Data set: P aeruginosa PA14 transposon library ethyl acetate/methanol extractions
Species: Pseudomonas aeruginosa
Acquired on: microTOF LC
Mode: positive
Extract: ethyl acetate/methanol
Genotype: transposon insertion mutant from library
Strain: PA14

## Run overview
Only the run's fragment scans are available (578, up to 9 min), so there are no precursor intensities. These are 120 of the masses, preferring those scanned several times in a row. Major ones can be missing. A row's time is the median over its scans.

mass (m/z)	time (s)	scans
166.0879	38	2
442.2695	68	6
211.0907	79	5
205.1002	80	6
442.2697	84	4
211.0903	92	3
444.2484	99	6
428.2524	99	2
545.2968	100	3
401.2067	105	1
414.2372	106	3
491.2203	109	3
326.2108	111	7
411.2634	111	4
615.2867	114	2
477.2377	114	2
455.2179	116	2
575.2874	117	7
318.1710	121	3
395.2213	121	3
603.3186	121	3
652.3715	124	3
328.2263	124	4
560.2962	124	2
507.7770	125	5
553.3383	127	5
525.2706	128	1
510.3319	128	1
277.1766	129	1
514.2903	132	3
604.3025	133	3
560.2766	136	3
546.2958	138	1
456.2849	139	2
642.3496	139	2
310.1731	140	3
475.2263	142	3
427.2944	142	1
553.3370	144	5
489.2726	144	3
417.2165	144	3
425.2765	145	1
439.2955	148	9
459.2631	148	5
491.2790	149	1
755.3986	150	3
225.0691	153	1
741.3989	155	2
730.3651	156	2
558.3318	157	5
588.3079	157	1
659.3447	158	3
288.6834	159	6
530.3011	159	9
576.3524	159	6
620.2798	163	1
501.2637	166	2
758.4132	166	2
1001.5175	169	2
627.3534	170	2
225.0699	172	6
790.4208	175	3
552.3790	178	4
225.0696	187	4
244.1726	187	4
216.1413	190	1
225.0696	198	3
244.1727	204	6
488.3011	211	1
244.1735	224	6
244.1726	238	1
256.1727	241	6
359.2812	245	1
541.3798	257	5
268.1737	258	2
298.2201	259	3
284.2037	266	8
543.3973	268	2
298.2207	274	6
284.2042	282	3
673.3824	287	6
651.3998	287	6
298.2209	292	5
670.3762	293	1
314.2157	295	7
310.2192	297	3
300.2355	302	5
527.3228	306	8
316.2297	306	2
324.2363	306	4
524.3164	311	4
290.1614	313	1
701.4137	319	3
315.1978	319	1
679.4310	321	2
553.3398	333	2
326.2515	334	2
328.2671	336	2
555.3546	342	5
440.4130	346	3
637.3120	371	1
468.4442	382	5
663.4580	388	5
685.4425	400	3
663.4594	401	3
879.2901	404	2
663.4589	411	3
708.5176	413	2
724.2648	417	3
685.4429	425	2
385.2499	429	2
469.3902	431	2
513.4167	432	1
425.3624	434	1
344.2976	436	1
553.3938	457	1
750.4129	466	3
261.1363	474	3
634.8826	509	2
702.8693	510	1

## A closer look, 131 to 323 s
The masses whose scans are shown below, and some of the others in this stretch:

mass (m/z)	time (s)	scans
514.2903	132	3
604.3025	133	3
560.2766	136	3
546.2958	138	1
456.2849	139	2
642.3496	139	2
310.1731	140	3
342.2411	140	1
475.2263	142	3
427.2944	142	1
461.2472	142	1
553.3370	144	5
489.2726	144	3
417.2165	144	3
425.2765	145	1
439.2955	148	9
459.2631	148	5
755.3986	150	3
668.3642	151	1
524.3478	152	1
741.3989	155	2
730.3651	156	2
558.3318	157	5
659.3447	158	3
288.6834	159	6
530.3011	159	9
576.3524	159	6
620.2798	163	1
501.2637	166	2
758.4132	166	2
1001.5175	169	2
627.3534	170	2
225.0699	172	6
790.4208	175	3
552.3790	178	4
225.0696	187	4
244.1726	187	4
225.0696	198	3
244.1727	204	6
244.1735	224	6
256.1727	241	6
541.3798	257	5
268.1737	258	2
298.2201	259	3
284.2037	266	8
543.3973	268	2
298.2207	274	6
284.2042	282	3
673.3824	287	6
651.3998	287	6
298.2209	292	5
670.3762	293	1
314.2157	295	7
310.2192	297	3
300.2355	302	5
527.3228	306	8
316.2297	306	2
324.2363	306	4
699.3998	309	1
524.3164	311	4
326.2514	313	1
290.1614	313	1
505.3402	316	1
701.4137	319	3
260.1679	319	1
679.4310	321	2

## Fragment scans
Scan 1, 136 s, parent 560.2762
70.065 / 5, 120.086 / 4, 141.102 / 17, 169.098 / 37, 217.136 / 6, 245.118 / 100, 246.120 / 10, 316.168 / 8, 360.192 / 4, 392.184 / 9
Fragment formulas: 245.118 C15H17O3+, 169.098 C8H13N2O2+, 141.102 C7H13N2O+. Likely CC(N)C(=O)N1CCCC1C(=O)NC(Cc1ccccc1)C(=O)N1CCCC1C(=O)NC(CCC(=O)O)C(=O)O or a close isomer (C27H37N5O8, [M+H]+). Confidence 0.77.

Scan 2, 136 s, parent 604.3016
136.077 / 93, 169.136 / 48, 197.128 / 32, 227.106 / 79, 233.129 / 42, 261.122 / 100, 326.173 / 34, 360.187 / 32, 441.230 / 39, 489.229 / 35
Likely formula C29H41N5O9 ([M+H]+, ion C29H42N5O9+). Confidence 0.74.
Structure candidates for C29H41N5O9 [M+H]+, most likely first: beta-casochemotide-1, CC(C)C(NC(=O)C1CCCN1C(=O)C(N)Cc1ccc(O)cc1)C(=O)NC(CCC(=O)O)C(=O)N1CCCC1C(=O)O: 0.43; other: 0.57

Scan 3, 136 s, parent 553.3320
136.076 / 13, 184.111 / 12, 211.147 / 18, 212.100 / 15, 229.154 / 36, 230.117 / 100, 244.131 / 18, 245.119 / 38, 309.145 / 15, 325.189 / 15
Fragment formulas: 230.117 C14H16NO2+, 229.154 C11H21N2O3+. Likely formula C26H44N6O7 ([M+H]+, ion C26H45N6O7+). Confidence 0.75.

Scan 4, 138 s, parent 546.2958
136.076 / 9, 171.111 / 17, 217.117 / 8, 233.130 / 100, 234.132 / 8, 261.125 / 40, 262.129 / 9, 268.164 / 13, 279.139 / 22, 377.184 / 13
Tentatively CC(N)C(=O)NC(C(=O)N1CCCC1C(=O)NC(Cc1ccc(O)cc1)C(=O)N1CCCC1C(=O)O)C(C)C or a related isomer (C27H39N5O7, [M+H]+). This scan alone may not settle the call. Confidence 0.56.

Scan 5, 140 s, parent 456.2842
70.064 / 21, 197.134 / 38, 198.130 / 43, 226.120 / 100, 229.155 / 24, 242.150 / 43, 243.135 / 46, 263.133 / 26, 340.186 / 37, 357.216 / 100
Likely formula C21H37N5O6 ([M+H]+, ion C21H38N5O6+). This scan alone may not settle the call. Confidence 0.91.
Structure candidates for C21H37N5O6 [M+H]+, most likely first: CC(C)CC(NC(=O)C(CCC(N)=O)NC(=O)C1CCCN1C(=O)C(N)C(C)C)C(=O)O (in silico): 0.14; CCC(C)C(NC(=O)C(CCC(N)=O)NC(=O)C1CCCN1C(=O)C(N)C(C)C)C(=O)O (in silico): 0.04; other: 0.82

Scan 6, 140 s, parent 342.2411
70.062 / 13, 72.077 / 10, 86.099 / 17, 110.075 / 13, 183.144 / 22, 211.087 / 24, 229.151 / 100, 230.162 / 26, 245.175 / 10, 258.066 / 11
Best ion formula, uncertain: C17H32N3O4+. Much of the strong signal is not assigned to this ion.

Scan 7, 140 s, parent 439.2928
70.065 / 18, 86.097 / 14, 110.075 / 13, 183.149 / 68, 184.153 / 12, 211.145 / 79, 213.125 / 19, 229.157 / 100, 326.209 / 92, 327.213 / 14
Fragments: 211.145 C11H19N2O2+, 183.149 C10H19N2O+, 70.065 C4H8N+. Best ion formula, uncertain: C22H39N4O5+. Confidence 0.58.

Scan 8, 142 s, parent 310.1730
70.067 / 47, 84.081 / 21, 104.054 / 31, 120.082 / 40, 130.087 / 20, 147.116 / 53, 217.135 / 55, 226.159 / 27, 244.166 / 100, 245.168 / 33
Best ion formula, uncertain: C19H21FN3+. This scan alone may not settle the call. Much of the strong signal is not assigned to this ion.

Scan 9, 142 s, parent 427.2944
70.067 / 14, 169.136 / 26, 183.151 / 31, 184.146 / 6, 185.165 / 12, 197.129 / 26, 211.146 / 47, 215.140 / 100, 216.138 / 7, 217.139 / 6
Likely formula C21H38N4O5 ([M+H]+, ion C21H39N4O5+). Confidence 0.91. Class: Polypeptides. This scan alone may not settle the call.
Structure candidates for C21H38N4O5 [M+H]+, most likely first: CC(C)CC(NC(=O)C(N)C(C)C)C(=O)N1CCCC1C(=O)NC(C(=O)O)C(C)C: 0.18; CCC(C)C(NC(=O)C(N)C(C)C)C(=O)N1CCCC1C(=O)NC(C(=O)O)C(C)C (in silico): 0.07; other: 0.75

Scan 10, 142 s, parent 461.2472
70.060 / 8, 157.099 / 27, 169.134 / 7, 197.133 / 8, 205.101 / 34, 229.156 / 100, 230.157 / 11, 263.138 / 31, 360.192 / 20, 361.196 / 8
Likely formula C20H36N4O6S ([M+H]+, ion C20H37N4O6S+). This scan alone may not settle the call. Confidence 0.74.
Structure candidates for C20H36N4O6S [M+H]+, most likely first: CCC(C)C(NC(=O)C1CCCN1C(=O)C(CCSC)NC(=O)C(N)C(C)O)C(=O)O (in silico): 0.08; CSCCC(NC(=O)C(N)C(C)O)C(=O)N1CCCC1C(=O)NC(CC(C)C)C(=O)O (in silico): 0.04; other: 0.88

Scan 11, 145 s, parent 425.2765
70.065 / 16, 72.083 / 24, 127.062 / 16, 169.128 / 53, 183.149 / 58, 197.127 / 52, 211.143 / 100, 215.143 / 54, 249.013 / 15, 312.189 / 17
Likely formula C21H36N4O5 ([M+H]+, ion C21H37N4O5+). This scan alone may not settle the call. Confidence 0.88.
Structure candidates for C21H36N4O5 [M+H]+, most likely first: CC(C)CC(N)C(=O)N1CCCC1C(=O)NC(C(=O)N1CCCC1C(=O)O)C(C)C (in silico): 0.12; CCC(C)C(N)C(=O)N1CCCC1C(=O)NC(C(=O)N1CCCC1C(=O)O)C(C)C (in silico): 0.04; other: 0.84

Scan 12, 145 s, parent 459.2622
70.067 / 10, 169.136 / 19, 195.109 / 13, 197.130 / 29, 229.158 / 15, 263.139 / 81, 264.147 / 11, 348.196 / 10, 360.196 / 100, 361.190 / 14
Likely formula C24H34N4O5 ([M+H]+, ion C24H35N4O5+). This scan alone may not settle the call. Confidence 0.72.
Structure candidates for C24H34N4O5 [M+H]+, most likely first: CC(C)C(N)C(=O)N1CCCC1C(=O)N1CCCC1C(=O)NC(Cc1ccccc1)C(=O)O (in silico): 0.08; CC(C)C(NC(=O)C1CCCN1)C(=O)N1CCCC1C(=O)NC(Cc1ccccc1)C(=O)O (in silico): 0.03; other: 0.89

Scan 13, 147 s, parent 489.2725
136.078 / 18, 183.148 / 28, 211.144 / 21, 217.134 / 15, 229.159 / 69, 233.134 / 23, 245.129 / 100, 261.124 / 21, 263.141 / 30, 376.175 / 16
Tentatively CC(C)CC(N)C(=O)N1CCCC1C(=O)NC(Cc1ccc(O)cc1)C(=O)N1CCCC1C(=O)O or a related isomer (C25H36N4O6, [M+H]+). This scan alone may not settle the call. Confidence 0.50.
Structure candidates for C25H36N4O6 [M+H]+, most likely first: CC(C)CC(N)C(=O)N1CCCC1C(=O)NC(Cc1ccc(O)cc1)C(=O)N1CCCC1C(=O)O: 0.24; CCC(C)C(N)C(=O)N1CCCC1C(=O)NC(Cc1ccc(O)cc1)C(=O)N1CCCC1C(=O)O (in silico): 0.04; other: 0.72

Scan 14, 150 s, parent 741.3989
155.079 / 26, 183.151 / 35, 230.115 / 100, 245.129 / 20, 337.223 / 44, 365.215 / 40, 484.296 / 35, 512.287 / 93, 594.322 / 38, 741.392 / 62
Best ion formula, uncertain: C36H53N8O9+. This scan alone may not settle the call. Confidence 0.70.
Structure candidates for C36H52N8O9 [M+H]+, most likely first: CCC(C)C(NC(=O)C1CCCN1C(=O)CNC(=O)C1CCCN1C(=O)C(N)Cc1ccccc1)C(=O)N1CCCC1C(=O)NC(CC(N)=O)C(=O)O: 0.43; other: 0.57

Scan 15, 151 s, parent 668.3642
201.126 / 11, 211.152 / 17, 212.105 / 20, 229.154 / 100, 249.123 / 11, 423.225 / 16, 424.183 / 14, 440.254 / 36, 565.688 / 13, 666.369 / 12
Likely formula C30H49N7O10 ([M+H]+, ion C30H50N7O10+). This scan alone may not settle the call. Confidence 0.81.

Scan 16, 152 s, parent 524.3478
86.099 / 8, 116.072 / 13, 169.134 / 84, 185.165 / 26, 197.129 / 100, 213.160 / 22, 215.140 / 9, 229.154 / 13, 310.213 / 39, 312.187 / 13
Likely formula C26H45N5O6 ([M+H]+, ion C26H46N5O6+). This scan alone may not settle the call. Confidence 0.82.
Structure candidates for C26H45N5O6 [M+H]+, most likely first: CC(C)CC(NC(=O)C(N)C(C)C)C(=O)N1CCCC1C(=O)NC(C(=O)N1CCCC1C(=O)O)C(C)C: 0.48; CCC(C)C(NC(=O)C(N)C(C)C)C(=O)N1CCCC1C(=O)NC(C(=O)N1CCCC1C(=O)O)C(C)C (in silico): 0.03; other: 0.49

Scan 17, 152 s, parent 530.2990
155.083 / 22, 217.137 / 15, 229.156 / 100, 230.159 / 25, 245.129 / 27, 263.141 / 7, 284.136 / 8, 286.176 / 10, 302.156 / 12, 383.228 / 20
Tentatively CCC(C)C(NC(=O)C1CCCN1C(=O)CNC(=O)C1CCCN1C(=O)C(N)Cc1ccccc1)C(=O)O or a related isomer (C27H39N5O6, [M+H]+). This scan alone may not settle the call. Confidence 0.52.
Structure candidates for C27H39N5O6 [M+H]+, most likely first: CCC(C)C(NC(=O)C1CCCN1C(=O)CNC(=O)C1CCCN1C(=O)C(N)Cc1ccccc1)C(=O)O: 0.33; CC(C)CC(NC(=O)C1CCCN1C(=O)CNC(=O)C1CCCN1C(=O)C(N)Cc1ccccc1)C(=O)O (in silico): 0.07; CCC(C)C(NC(=O)C1CCCN1C(=O)C(Cc1ccccc1)NC(=O)C1CCCN1C(=O)CN)C(=O)O: 0.03; other: 0.57

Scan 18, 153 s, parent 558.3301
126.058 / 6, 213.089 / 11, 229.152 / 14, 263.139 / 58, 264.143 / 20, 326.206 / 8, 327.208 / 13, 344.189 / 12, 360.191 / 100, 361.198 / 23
Likely CC(C)C(N)C(=O)NC(C(=O)N1CCCC1C(=O)N1CCCC1C(=O)NC(Cc1ccccc1)C(=O)O)C(C)C or a close isomer (C29H43N5O6, [M+H]+). This scan alone may not settle the call. Confidence 0.73.

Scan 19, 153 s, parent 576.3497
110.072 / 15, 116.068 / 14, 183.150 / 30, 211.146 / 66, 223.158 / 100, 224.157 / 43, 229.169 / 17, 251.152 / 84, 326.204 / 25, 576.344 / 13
Peaks explained: 229.169 C15H21N2+, 183.150 C10H19N2O+, 110.072 C5H8N3+. Best ion formula, uncertain: C28H46N7O6+. Confidence 0.56.
Structure candidates for C28H45N7O6 [M+H]+, most likely first: CC(C)CC(N)C(=O)NC(Cc1cnc[nH]1)C(=O)N1CCCC1C(=O)NC(CC(C)C)C(=O)N1CCCC1C(=O)O (in silico): 0.11; CC(C)CC(NC(=O)C1CCCN1C(=O)C(CC(C)C)NC(=O)C(N)Cc1cnc[nH]1)C(=O)N1CCCC1C(=O)O: 0.06; other: 0.83

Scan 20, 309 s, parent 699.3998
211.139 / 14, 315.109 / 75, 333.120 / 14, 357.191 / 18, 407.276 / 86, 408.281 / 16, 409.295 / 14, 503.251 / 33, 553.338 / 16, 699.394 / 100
Mass differences fit C6H10O4 to 553.338. Best ion formula, uncertain: C34H60NaO13+. This scan alone may not settle the call. Confidence 0.65.

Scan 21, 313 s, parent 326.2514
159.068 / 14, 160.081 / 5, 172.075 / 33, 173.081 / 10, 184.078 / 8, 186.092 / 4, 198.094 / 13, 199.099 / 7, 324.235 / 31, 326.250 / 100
Peaks explained: 186.092 C12H12NO+, 172.075 C11H10NO+. Likely formula C22H31NO ([M+H]+, ion C22H32NO+).

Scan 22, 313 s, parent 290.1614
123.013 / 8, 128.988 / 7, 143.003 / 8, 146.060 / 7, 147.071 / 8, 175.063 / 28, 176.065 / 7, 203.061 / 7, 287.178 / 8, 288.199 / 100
Best ion formula, uncertain: C14H20N5O2+. Much of the strong signal is not assigned to this ion.

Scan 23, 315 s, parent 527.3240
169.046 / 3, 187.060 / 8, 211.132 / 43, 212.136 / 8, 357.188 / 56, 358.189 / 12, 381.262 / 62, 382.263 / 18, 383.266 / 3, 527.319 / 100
Mass differences fit C6H10O4 to 381.262. Fragment formulas: 187.060 C8H11O5+, 169.046 C6H10NaO4+. Likely Rha-C10-C10, CCCCCCCC(CC(=O)O)OC(=O)CC(CCCCCCC)OC1OC(C)C(O)C(O)C1O or a close isomer (C26H48O9, [M+Na]+). Confidence 0.80. Class: Fatty Acyls.

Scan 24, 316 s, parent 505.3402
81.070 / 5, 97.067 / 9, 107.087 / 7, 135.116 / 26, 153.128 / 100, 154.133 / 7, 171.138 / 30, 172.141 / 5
Fragments: 171.138 C10H19O2+, 153.128 C10H17O+, 135.116 C10H15+, 107.087 C8H11+, 81.070 C6H9+. Likely Rha-C10-C10, CCCCCCCC(CC(=O)O)OC(=O)CC(CCCCCCC)OC1OC(C)C(O)C(O)C1O or a close isomer (C26H48O9, [M+H]+). Confidence 0.79.

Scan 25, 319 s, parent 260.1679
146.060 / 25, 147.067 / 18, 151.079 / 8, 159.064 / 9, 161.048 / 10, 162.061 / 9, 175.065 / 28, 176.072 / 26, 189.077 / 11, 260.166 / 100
Peaks explained: 176.072 C10H10NO2+, 146.060 C9H8NO+. Tentatively 2-heptyl-3-hydroxy-4(1H)-Quinolone, CCCCCCCc1nc2ccccc2c(O)c1O (C16H21NO2, [M+H]+). Confidence 0.51.
Structure candidates for C16H21NO2 [M+H]+, most likely first: 2-heptyl-3-hydroxy-4(1H)-Quinolone, CCCCCCCc1nc2ccccc2c(O)c1O: 0.51; other: 0.49

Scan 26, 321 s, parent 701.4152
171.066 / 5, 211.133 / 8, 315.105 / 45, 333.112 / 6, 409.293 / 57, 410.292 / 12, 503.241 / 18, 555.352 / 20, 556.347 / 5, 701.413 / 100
Mass differences fit C6H10O4 to 555.352. Tentatively CCCCCCCCCC(CC(=O)O)OC(=O)CC(CCCCCCC)OC1OC(C)C(O)C(O)C1OC1OC(C)C(O)C(O)C1O or a related isomer (C34H62O13, [M+Na]+). Confidence 0.52. Class: Fatty Acyls.
Structure candidates for C34H62O13 [M+Na]+, most likely first: CCCCCCCCCC(CC(=O)O)OC(=O)CC(CCCCCCC)OC1OC(C)C(O)C(O)C1OC1OC(C)C(O)C(O)C1O: 0.38; other: 0.62

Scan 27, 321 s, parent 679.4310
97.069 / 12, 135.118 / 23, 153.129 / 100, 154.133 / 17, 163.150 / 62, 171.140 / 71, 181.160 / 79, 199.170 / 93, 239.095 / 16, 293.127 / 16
Appears at about the same time as scan 26, and together they fit one molecule, C34H62O13, as [M+Na]+ there and [M+H]+ here. Without that clue: Fragment formulas: 199.170 C12H23O2+, 181.160 C12H21O+, 171.140 C10H19O2+, 153.129 C10H17O+. Tentatively CCCCCCCCCC(CC(=O)OC(CCCCCCC)CC(=O)O)OC1OC(C)C(O)C(O)C1OC1OC(C)C(O)C(O)C1O or a related isomer (C34H62O13, [M+H]+). Confidence 0.52.
Structure candidates for C34H62O13 [M+H]+, most likely first: CCCCCCCCCC(CC(=O)OC(CCCCCCC)CC(=O)O)OC1OC(C)C(O)C(O)C1OC1OC(C)C(O)C(O)C1O: 0.18; CCCCCCCCCC(CC(=O)O)OC(=O)CC(CCCCCCC)OC1OC(C)C(O)C(O)C1OC1OC(C)C(O)C(O)C1O: 0.14; other: 0.68

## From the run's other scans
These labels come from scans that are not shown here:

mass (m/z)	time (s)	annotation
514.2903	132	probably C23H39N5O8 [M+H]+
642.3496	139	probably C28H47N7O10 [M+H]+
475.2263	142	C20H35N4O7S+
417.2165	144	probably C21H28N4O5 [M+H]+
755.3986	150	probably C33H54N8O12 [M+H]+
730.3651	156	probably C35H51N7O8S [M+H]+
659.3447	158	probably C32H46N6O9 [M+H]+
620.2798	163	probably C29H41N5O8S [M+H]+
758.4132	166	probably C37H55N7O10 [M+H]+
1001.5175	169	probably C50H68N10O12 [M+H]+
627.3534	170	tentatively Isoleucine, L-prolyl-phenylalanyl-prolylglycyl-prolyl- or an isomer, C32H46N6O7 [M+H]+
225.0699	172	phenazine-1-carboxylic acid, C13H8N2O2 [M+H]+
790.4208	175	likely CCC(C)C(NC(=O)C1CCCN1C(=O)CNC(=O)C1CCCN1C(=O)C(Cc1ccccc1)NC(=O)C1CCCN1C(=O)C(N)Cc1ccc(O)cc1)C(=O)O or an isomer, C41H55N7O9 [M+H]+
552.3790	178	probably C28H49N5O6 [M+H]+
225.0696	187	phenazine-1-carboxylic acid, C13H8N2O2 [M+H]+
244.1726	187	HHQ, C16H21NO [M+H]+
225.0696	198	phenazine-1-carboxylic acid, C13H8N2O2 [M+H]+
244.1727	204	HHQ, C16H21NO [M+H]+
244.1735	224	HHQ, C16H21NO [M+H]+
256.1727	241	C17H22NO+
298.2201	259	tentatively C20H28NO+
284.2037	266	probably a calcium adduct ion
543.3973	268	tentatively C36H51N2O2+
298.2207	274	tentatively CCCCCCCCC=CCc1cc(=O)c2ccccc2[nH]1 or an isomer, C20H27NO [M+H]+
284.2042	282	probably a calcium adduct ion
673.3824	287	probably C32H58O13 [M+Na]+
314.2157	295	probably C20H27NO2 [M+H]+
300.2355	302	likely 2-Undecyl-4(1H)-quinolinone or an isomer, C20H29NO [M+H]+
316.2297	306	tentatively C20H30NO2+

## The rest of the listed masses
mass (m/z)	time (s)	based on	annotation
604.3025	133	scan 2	probably C29H41N5O9 [M+H]+
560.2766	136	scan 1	likely CC(N)C(=O)N1CCCC1C(=O)NC(Cc1ccccc1)C(=O)N1CCCC1C(=O)NC(CCC(=O)O)C(=O)O or an isomer, C27H37N5O8 [M+H]+
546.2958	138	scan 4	tentatively CC(N)C(=O)NC(C(=O)N1CCCC1C(=O)NC(Cc1ccc(O)cc1)C(=O)N1CCCC1C(=O)O)C(C)C or an isomer, C27H39N5O7 [M+H]+
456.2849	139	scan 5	probably C21H37N5O6 [M+H]+
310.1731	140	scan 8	tentatively C19H21FN3+ (the spectrum may be mixed)
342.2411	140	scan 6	tentatively C17H32N3O4+ (the spectrum may be mixed)
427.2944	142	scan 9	probably C21H38N4O5 [M+H]+
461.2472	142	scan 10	probably C20H36N4O6S [M+H]+
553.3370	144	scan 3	probably C26H44N6O7 [M+H]+
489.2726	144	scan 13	tentatively CC(C)CC(N)C(=O)N1CCCC1C(=O)NC(Cc1ccc(O)cc1)C(=O)N1CCCC1C(=O)O or an isomer, C25H36N4O6 [M+H]+
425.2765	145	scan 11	probably C21H36N4O5 [M+H]+
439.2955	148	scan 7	tentatively C22H39N4O5+
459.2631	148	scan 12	probably C24H34N4O5 [M+H]+
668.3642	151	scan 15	probably C30H49N7O10 [M+H]+
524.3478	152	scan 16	probably C26H45N5O6 [M+H]+
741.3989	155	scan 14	tentatively C36H53N8O9+
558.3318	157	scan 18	likely CC(C)C(N)C(=O)NC(C(=O)N1CCCC1C(=O)N1CCCC1C(=O)NC(Cc1ccccc1)C(=O)O)C(C)C or an isomer, C29H43N5O6 [M+H]+
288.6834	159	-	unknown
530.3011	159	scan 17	tentatively CCC(C)C(NC(=O)C1CCCN1C(=O)CNC(=O)C1CCCN1C(=O)C(N)Cc1ccccc1)C(=O)O or an isomer, C27H39N5O6 [M+H]+
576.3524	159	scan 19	tentatively C28H46N7O6+
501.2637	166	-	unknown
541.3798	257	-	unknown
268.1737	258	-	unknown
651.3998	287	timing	probably [M+H]+ of the molecule that gives 673.3824 (C32H58O13)
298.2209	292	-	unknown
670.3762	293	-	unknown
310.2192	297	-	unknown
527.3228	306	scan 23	likely Rha-C10-C10 or an isomer, C26H48O9 [M+Na]+
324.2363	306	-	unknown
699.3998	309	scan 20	tentatively C34H60NaO13+
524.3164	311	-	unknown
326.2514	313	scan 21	probably C22H31NO [M+H]+
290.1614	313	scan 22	tentatively C14H20N5O2+ (the spectrum may be mixed)
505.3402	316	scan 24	likely Rha-C10-C10 or an isomer, C26H48O9 [M+H]+
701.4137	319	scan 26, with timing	tentatively CCCCCCCCCC(CC(=O)O)OC(=O)CC(CCCCCCC)OC1OC(C)C(O)C(O)C1OC1OC(C)C(O)C(O)C1O or an isomer, C34H62O13 [M+Na]+, though it may just be [M+Na]+ of the molecule that gives 679.4310 (C34H62O13)
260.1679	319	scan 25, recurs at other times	tentatively 2-heptyl-3-hydroxy-4(1H)-Quinolone, C16H21NO2 [M+H]+ (perhaps background, or a peak's tail)
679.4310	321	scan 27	tentatively CCCCCCCCCC(CC(=O)OC(CCCCCCC)CC(=O)O)OC1OC(C)C(O)C(O)C1OC1OC(C)C(O)C(O)C1O or an isomer, C34H62O13 [M+H]+

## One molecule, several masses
- At 287 s, 2 masses probably come from one molecule, C32H58O13: 673.3824 [M+Na]+ and 651.3998 [M+H]+.